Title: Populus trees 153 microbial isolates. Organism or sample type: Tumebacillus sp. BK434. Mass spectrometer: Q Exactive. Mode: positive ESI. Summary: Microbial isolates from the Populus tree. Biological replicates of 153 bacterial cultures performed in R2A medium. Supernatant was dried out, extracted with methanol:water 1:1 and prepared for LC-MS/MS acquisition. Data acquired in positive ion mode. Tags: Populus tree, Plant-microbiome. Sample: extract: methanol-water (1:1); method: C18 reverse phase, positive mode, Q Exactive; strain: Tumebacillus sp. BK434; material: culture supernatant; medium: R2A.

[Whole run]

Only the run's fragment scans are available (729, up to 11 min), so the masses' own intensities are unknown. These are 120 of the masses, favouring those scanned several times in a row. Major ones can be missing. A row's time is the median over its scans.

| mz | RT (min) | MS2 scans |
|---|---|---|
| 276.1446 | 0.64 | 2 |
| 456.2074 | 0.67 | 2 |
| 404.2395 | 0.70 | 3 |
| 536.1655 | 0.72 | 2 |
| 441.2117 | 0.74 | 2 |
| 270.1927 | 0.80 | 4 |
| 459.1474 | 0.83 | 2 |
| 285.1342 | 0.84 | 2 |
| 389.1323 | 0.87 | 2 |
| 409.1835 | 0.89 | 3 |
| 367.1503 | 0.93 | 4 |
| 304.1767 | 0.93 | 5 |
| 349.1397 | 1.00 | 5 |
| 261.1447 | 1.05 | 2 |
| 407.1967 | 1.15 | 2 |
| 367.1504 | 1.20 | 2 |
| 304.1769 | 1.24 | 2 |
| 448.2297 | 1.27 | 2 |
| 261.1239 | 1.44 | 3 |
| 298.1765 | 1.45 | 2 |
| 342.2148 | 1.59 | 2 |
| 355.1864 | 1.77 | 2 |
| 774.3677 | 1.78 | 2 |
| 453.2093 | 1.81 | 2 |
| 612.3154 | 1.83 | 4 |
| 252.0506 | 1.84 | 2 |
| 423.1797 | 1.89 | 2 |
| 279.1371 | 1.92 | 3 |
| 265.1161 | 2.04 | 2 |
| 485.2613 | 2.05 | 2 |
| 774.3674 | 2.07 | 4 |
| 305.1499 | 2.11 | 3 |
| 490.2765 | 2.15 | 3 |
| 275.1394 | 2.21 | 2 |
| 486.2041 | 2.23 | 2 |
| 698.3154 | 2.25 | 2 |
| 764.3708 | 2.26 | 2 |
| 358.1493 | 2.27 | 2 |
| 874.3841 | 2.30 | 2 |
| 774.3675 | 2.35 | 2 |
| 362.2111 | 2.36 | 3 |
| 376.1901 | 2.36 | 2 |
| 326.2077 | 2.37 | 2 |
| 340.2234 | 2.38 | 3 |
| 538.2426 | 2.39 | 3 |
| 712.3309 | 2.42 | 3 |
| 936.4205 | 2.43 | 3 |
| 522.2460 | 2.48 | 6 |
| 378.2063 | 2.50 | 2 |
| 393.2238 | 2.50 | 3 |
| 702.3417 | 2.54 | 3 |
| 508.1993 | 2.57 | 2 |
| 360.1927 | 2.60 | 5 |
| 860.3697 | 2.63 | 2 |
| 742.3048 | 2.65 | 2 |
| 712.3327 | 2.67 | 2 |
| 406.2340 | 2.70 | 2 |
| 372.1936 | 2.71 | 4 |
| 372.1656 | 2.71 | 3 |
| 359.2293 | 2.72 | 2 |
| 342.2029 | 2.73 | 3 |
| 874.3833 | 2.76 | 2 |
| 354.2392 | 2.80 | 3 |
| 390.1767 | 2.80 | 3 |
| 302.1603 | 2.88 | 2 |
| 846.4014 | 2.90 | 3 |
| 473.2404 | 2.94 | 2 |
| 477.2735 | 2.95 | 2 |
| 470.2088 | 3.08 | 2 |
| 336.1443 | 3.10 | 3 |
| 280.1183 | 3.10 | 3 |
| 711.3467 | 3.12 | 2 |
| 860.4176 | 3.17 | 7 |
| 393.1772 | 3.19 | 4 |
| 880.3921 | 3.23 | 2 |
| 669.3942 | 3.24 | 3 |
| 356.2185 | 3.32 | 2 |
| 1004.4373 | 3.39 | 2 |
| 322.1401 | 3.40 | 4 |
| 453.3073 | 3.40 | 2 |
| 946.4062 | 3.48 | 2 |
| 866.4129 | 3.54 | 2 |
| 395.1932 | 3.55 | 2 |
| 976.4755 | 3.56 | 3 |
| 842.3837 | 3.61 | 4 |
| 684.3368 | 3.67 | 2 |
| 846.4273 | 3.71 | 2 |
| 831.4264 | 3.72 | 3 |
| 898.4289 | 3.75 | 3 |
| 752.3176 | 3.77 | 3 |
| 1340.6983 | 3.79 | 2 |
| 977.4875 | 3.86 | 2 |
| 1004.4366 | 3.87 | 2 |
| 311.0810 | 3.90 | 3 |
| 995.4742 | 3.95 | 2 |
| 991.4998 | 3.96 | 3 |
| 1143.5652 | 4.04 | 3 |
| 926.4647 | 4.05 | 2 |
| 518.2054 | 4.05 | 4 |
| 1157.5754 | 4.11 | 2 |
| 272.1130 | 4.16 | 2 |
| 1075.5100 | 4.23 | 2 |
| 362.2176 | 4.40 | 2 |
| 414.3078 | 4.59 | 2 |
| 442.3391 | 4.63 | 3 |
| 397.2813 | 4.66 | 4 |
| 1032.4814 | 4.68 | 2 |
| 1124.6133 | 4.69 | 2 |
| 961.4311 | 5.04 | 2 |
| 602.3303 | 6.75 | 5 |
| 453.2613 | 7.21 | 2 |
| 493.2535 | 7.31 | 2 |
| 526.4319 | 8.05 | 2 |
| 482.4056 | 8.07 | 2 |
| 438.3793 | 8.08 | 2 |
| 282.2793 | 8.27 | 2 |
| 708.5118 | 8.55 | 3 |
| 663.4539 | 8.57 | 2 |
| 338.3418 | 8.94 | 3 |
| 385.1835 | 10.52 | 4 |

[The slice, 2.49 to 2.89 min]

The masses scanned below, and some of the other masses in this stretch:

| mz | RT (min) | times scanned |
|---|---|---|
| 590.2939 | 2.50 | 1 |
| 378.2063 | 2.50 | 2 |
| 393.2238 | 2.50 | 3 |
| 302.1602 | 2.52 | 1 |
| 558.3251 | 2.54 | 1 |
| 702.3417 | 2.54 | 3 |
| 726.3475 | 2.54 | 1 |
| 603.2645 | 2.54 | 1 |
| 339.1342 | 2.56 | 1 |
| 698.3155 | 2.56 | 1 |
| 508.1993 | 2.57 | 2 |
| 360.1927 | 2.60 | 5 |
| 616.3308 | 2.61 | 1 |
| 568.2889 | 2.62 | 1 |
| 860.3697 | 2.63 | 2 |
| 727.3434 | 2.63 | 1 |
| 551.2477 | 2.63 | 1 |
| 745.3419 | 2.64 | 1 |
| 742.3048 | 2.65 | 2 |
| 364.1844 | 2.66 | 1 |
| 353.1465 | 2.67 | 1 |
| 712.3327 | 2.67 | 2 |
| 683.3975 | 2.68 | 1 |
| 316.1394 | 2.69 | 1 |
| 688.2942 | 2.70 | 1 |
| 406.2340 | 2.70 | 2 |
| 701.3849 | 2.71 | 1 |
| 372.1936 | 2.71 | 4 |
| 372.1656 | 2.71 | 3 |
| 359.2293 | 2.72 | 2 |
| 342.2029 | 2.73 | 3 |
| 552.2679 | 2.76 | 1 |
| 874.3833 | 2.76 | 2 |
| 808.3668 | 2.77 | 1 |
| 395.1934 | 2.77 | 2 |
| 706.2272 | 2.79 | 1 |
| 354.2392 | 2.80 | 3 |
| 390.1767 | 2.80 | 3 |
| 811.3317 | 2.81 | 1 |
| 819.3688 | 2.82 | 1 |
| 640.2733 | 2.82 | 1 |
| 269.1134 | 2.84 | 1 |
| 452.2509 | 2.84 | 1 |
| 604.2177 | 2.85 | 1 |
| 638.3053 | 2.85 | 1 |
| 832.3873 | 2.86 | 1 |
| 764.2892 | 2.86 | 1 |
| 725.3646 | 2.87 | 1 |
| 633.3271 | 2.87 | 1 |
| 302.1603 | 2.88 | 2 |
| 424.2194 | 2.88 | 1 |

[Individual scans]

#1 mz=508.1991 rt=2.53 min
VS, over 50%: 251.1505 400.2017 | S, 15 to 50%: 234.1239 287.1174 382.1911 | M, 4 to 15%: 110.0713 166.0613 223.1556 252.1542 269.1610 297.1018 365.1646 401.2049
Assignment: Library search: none. Tentative formulas, best first: C24H31N5NaO4S+, score 0.11. Low-mass fragments fit 110.0713 C5H8N3+.

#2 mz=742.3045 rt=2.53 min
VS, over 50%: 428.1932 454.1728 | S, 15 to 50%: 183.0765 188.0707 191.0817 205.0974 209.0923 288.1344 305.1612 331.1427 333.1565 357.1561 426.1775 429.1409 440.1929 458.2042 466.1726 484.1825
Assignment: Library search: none. Formula: undetermined.

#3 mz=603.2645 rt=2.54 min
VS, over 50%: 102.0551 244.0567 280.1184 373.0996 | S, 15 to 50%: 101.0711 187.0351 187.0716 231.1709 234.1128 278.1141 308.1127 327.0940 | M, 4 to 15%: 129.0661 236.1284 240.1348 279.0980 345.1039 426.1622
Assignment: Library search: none. Formula: undetermined. Low-mass fragments fit 129.0661 C5H9N2O2+, 102.0551 C4H8NO2+, 101.0711 C4H9N2O+.

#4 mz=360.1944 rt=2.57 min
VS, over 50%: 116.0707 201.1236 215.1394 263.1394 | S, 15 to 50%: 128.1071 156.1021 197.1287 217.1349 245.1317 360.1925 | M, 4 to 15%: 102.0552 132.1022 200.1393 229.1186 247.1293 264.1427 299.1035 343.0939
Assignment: C19H26N3O4+; most likely C19H25N3O4 as [M+H]+. No structure assigned.
Peaks: 360.1925: precursor; 263.1394: C14H19N2O3+ (C5H7NO lost); 229.1186: C10H17N2O4+ (C9H9N lost); 215.1394: C10H19N2O3+ (C9H7NO lost); 201.1236: C9H17N2O3+ (C10H9NO lost); 200.1393: C9H18N3O2+ (C10H8O2 lost); 197.1287: C10H17N2O2+ (C9H9NO2 lost); 156.1021: C8H14NO2+; 132.1022: C6H14NO2+; 128.1071: C7H14NO+; 116.0707: C5H10NO2+; 102.0552: C4H8NO2+

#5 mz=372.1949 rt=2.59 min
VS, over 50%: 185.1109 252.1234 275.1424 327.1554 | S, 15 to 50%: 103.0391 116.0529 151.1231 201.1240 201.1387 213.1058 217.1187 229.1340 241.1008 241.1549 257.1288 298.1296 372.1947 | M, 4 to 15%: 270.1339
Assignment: C17H30N3O4S+; most likely C17H29N3O4S as [M+H]+. No structure assigned. A better scan would help confirm this.
Peaks: 372.1947: precursor; 275.1424: C12H23N2O3S+ (C5H7NO lost); 257.1288: C15H17N2O2+; 252.1234: C13H18NO4+ (C4H12N2S lost); 241.1549: C12H21N2O3+ (C5H9NOS lost); 241.1008: C11H17N2O2S+ (C6H13NO2 lost); 229.1340: C14H17N2O+; 217.1187: C9H17N2O4+ (C8H13NS lost); 213.1058: C10H17N2OS+ (C7H13NO3 lost); 201.1387: C13H17N2+; 201.1240: C9H17N2O3+ (C8H13NOS lost); 185.1109: C9H17N2S+ (C8H13NO4 lost); 151.1231: C9H15N2+; 116.0529: C5H10NS+; 103.0391: C4H7O3+

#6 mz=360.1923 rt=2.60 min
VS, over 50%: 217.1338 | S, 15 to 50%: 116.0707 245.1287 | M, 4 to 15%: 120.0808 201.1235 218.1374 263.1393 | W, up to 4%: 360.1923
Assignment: Likely Pro-Phe-Pro, O=C(NC(Cc1ccccc1)C(=O)N1CCCC1C(=O)O)C1CCCN1 or a close isomer (C19H25N3O4, [M+H]+). Likely class: Polypeptides.
Peaks: 360.1923: precursor; 263.1393: C14H19N2O3+ (C5H7NO lost); 245.1287: C14H17N2O2+ (C5H9NO2 lost); 217.1338: C13H17N2O+ (C6H9NO3 lost); 201.1235: C9H17N2O3+ (C10H9NO lost); 120.0808: C8H10N+; 116.0707: C5H10NO2+

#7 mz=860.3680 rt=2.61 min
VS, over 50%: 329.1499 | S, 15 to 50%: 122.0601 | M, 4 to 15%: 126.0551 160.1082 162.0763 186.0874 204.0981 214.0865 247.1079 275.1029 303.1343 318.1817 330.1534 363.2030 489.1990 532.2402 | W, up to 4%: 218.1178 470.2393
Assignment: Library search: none. Formula: undetermined. Low-mass fragments fit 126.0551 C6H8NO2+, 122.0601 C7H8NO+.

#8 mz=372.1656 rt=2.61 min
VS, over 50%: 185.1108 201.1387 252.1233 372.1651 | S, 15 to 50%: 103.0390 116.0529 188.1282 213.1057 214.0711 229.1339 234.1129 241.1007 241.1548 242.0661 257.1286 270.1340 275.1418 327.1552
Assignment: Ion formula C17H26NO8+; adduct and structure open. A better scan would help confirm this.

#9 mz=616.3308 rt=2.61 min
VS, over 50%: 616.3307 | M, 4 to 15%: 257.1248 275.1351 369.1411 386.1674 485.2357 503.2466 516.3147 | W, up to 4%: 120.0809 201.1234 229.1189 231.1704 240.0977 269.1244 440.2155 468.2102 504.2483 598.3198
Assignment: Best ion formula, uncertain: C26H46N7O10+.
Peaks: 616.3307: precursor; 598.3198: C26H44N7O9+ (H2O lost); 516.3147: C22H42N7O7+ (C4H4O3 lost); 503.2466: C20H35N6O9+ (C6H11NO lost); 485.2357: C20H33N6O8+ (C6H13NO2 lost); 468.2102: C20H30N5O8+ (C6H16N2O2 lost); 440.2155: C19H30N5O7+ (C7H16N2O3 lost); 386.1674: C15H24N5O7+; 369.1411: C15H21N4O7+; 275.1351: C10H19N4O5+; 257.1248: C10H17N4O4+; 240.0977: C10H14N3O4+; 231.1704: C11H23N2O3+; 201.1234: C9H17N2O3+; 120.0809: C8H10N+

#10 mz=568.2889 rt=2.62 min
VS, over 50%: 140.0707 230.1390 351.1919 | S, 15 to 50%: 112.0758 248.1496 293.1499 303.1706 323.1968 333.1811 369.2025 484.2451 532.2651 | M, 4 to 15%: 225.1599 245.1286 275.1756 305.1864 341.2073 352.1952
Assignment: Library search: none. Formula: undetermined. Low-mass fragments fit 140.0707 C7H10NO2+, 112.0758 C6H10NO+.

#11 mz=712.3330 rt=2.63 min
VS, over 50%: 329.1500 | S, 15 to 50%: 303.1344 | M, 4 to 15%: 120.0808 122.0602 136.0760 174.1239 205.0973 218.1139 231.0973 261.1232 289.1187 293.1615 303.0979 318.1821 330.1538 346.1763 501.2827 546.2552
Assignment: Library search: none. Formula: undetermined. Low-mass fragments fit 174.1239 C7H16N3O2+, 136.0760 C8H10NO+, 122.0602 C7H8NO+, 120.0808 C8H10N+.

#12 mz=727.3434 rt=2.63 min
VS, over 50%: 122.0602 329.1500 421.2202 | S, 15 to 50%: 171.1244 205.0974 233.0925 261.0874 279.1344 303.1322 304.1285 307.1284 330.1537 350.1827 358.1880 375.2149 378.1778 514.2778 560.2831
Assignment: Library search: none. Formula: undetermined. Low-mass fragments fit 171.1244 C7H15N4O+, 122.0602 C7H8NO+.

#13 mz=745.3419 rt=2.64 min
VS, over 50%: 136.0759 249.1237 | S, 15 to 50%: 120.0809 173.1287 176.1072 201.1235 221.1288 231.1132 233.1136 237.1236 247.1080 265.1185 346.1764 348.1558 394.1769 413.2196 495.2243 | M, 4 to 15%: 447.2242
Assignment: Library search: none. Formula: undetermined. Low-mass fragments fit 173.1287 C8H17N2O2+, 136.0759 C8H10NO+, 120.0809 C8H10N+.

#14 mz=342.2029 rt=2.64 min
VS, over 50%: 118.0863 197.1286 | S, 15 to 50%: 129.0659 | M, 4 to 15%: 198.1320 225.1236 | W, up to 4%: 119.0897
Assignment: Best ion formula, uncertain: C16H28N3O5+.
Peaks: 225.1236: C11H17N2O3+ (C5H11NO2 lost); 197.1286: C10H17N2O2+ (C6H11NO3 lost); 129.0659: C5H9N2O2+; 118.0863: C5H12NO2+

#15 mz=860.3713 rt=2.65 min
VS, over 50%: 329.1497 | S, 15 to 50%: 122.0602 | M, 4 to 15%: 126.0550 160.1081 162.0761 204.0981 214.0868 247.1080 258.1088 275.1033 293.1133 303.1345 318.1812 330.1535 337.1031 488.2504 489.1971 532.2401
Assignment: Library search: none. Formula: undetermined. Low-mass fragments fit 126.0550 C6H8NO2+, 122.0602 C7H8NO+.

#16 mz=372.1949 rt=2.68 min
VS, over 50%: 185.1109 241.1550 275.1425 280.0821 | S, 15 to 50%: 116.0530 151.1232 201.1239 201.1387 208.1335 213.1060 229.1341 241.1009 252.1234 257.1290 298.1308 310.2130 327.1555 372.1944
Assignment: C17H30N3O4S+; most likely C17H29N3O4S as [M+H]+. No structure assigned. A better scan would help confirm this.
Peaks: 372.1944: precursor; 310.2130: C16H28N3O3+ (CH2OS lost); 275.1425: C12H23N2O3S+ (C5H7NO lost); 257.1290: C15H17N2O2+; 252.1234: C13H18NO4+ (C4H12N2S lost); 241.1550: C12H21N2O3+ (C5H9NOS lost); 241.1009: C11H17N2O2S+ (C6H13NO2 lost); 229.1341: C14H17N2O+; 213.1060: C10H17N2OS+ (C7H13NO3 lost); 208.1335: C12H18NO2+ (C5H12N2O2S lost); 201.1387: C13H17N2+; 201.1239: C9H17N2O3+ (C8H13NOS lost); 185.1109: C9H17N2S+ (C8H13NO4 lost); 151.1232: C9H15N2+; 116.0530: C5H10NS+

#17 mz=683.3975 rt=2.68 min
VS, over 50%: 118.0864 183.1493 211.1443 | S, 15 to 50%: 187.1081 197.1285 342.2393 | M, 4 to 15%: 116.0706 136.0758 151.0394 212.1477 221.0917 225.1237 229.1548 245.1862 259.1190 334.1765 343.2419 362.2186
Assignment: C32H55N6O10+; most likely C16H27N3O5 as [2M+H]+. No structure assigned. This ion alone may not settle the call.
Peaks: 342.2393: C17H32N3O4+; 334.1765: C17H24N3O4+; 259.1190: C13H15N4O2+; 245.1862: C12H25N2O3+; 229.1548: C11H21N2O3+; 225.1237: C11H17N2O3+; 221.0917: C11H13N2O3+; 211.1443: C11H19N2O2+; 197.1285: C10H17N2O2+; 187.1081: C8H15N2O3+; 183.1493: C10H19N2O+; 151.0394: C8H7O3+; 136.0758: C8H10NO+; 118.0864: C5H12NO2+; 116.0706: C5H10NO2+

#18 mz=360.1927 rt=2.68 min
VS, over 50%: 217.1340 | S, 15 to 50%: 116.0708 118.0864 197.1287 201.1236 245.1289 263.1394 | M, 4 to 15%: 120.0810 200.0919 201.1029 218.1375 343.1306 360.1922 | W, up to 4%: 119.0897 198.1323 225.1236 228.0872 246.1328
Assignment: [M+H]+ of C19H25N3O4; a weak lead is Pro-Phe-Pro, O=C(NC(Cc1ccccc1)C(=O)N1CCCC1C(=O)O)C1CCCN1 or something close to it.
Peaks: 360.1922: precursor; 263.1394: C14H19N2O3+ (C5H7NO lost); 245.1289: C14H17N2O2+ (C5H9NO2 lost); 217.1340: C13H17N2O+ (C6H9NO3 lost); 201.1236: C9H17N2O3+ (C10H9NO lost); 201.1029: C12H13N2O+ (C7H13NO3 lost); 200.0919: C9H14NO4+ (C10H12N2 lost); 197.1287: C10H17N2O2+ (C9H9NO2 lost); 120.0810: C8H10N+; 118.0864: C5H12NO2+; 116.0708: C5H10NO2+
Structure candidates for C19H25N3O4 [M+H]+, most likely first: 0.28 Pro-Phe-Pro, O=C(NC(Cc1ccccc1)C(=O)N1CCCC1C(=O)O)C1CCCN1; 0.22 Phe-Pro-Pro, NC(Cc1ccccc1)C(=O)N1CCCC1C(=O)N1CCCC1C(=O)O; 0.50 something else

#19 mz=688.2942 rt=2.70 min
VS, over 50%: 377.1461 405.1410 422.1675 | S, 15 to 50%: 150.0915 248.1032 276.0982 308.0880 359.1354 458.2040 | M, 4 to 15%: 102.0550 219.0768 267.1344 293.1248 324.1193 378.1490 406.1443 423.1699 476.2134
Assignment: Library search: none. Formula: undetermined. Low-mass fragments fit 150.0915 C9H12NO+, 102.0550 C4H8NO2+.

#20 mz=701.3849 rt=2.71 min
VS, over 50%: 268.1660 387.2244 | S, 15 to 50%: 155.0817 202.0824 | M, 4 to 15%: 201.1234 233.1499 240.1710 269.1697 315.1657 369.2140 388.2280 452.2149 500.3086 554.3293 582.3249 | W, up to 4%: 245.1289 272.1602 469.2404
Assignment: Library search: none. Tentative formulas, best first: C41H51F2N4O4+, score 0.33. Low-mass fragments fit 155.0817 C7H11N2O2+.

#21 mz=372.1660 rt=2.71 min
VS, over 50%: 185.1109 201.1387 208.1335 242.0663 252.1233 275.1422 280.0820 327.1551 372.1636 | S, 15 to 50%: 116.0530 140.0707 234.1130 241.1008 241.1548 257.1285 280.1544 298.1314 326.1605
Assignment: C17H26NO8+; most likely C17H25NO8 as [M+H]+. No structure assigned. A better scan would help confirm this.
Peaks: 372.1636: precursor; 326.1605: C16H24NO6+ (CH2O2 lost); 280.1544: C15H22NO4+ (C2H4O4 lost); 252.1233: C13H18NO4+ (C4H8O4 lost); 242.0663: C10H12NO6+ (C7H14O2 lost); 234.1130: C13H16NO3+ (C4H10O5 lost); 208.1335: C12H18NO2+ (C5H8O6 lost); 140.0707: C7H10NO2+

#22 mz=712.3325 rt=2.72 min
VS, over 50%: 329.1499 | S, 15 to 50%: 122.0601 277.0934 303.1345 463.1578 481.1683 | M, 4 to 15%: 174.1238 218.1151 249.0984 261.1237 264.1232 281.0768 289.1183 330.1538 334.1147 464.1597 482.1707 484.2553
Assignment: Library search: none. Formula: undetermined. Low-mass fragments fit 174.1238 C7H16N3O2+, 122.0601 C7H8NO+.

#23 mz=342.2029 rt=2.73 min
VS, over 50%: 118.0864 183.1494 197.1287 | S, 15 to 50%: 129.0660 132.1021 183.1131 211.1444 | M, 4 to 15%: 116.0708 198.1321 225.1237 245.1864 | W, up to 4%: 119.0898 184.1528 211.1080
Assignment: Comes out with scan 17, and the two masses fit one molecule, C16H27N3O5, as [2M+H]+ there and [M+H]+ here. The ion is then C16H28N3O5+.
Peaks: 245.1864: C12H25N2O3+ (C4H3NO2 lost); 225.1237: C11H17N2O3+ (C5H11NO2 lost); 211.1444: C11H19N2O2+ (C5H9NO3 lost); 197.1287: C10H17N2O2+ (C6H11NO3 lost); 183.1494: C10H19N2O+ (C6H9NO4 lost); 183.1131: C9H15N2O2+ (C7H13NO3 lost); 132.1021: C6H14NO2+; 129.0660: C5H9N2O2+; 118.0864: C5H12NO2+; 116.0708: C5H10NO2+

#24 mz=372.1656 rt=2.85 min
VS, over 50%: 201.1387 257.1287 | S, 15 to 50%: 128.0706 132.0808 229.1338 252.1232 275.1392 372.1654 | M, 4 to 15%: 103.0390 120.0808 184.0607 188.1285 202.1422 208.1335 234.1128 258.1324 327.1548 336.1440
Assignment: Ion formula C17H26NO8+; adduct and structure open. A better scan would help confirm this. Some main peaks are unassigned, so the spectrum may be mixed.

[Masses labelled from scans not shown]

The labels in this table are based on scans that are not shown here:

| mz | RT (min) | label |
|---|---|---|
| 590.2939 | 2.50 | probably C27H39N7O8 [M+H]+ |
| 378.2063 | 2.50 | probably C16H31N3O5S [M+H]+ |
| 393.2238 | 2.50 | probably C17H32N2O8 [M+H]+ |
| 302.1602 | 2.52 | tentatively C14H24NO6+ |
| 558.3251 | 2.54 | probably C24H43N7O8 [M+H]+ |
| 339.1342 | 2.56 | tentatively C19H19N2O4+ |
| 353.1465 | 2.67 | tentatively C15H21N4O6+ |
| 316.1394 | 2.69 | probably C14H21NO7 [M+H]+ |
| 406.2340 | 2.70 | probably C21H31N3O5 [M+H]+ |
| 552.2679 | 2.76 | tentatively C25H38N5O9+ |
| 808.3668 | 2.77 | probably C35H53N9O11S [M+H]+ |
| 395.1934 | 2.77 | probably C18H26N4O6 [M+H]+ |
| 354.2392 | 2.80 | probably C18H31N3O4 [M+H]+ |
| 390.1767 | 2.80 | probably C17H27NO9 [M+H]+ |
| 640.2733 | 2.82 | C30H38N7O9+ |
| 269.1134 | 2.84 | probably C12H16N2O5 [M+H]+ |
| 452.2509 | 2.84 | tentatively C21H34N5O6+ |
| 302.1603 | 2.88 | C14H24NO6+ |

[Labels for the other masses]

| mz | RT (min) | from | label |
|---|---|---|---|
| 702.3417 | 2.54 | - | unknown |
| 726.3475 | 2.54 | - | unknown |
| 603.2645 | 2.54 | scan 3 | unknown |
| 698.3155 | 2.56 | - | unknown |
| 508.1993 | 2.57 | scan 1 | unknown |
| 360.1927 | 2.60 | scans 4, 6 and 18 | likely Pro-Phe-Pro or an isomer, C19H25N3O4 [M+H]+ |
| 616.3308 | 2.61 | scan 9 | tentatively C26H46N7O10+ |
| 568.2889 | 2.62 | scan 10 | unknown |
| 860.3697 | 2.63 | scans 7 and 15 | unknown |
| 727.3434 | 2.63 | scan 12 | unknown |
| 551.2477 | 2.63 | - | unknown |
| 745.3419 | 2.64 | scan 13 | unknown |
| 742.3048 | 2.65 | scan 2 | unknown |
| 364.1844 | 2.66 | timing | probably [M+Na]+ of the molecule that gives 342.2029 (C16H27N3O5) |
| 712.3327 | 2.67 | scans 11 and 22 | unknown |
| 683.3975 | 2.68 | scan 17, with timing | probably [2M+H]+ of the molecule that gives 342.2029 (C16H27N3O5) |
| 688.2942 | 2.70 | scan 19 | unknown |
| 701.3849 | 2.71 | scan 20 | unknown |
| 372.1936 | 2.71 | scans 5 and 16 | probably C17H29N3O4S [M+H]+ |
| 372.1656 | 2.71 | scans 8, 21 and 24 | probably C17H25NO8 [M+H]+ |
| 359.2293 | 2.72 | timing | probably [M+NH4]+ of the molecule that gives 342.2029 (C16H27N3O5) |
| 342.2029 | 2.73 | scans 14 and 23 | probably C16H27N3O5 [M+H]+ |
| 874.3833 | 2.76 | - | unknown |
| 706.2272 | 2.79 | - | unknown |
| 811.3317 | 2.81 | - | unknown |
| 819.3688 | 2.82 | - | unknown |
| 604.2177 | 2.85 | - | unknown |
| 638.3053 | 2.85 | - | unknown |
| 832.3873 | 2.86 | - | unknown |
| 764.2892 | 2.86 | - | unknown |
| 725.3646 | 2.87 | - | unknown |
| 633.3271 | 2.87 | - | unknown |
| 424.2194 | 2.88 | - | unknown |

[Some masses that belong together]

- At 2.73 min, 4 masses probably come from one molecule, C16H27N3O5: 342.2029 [M+H]+, 364.1844 [M+Na]+, 359.2293 [M+NH4]+ and 683.3975 [2M+H]+.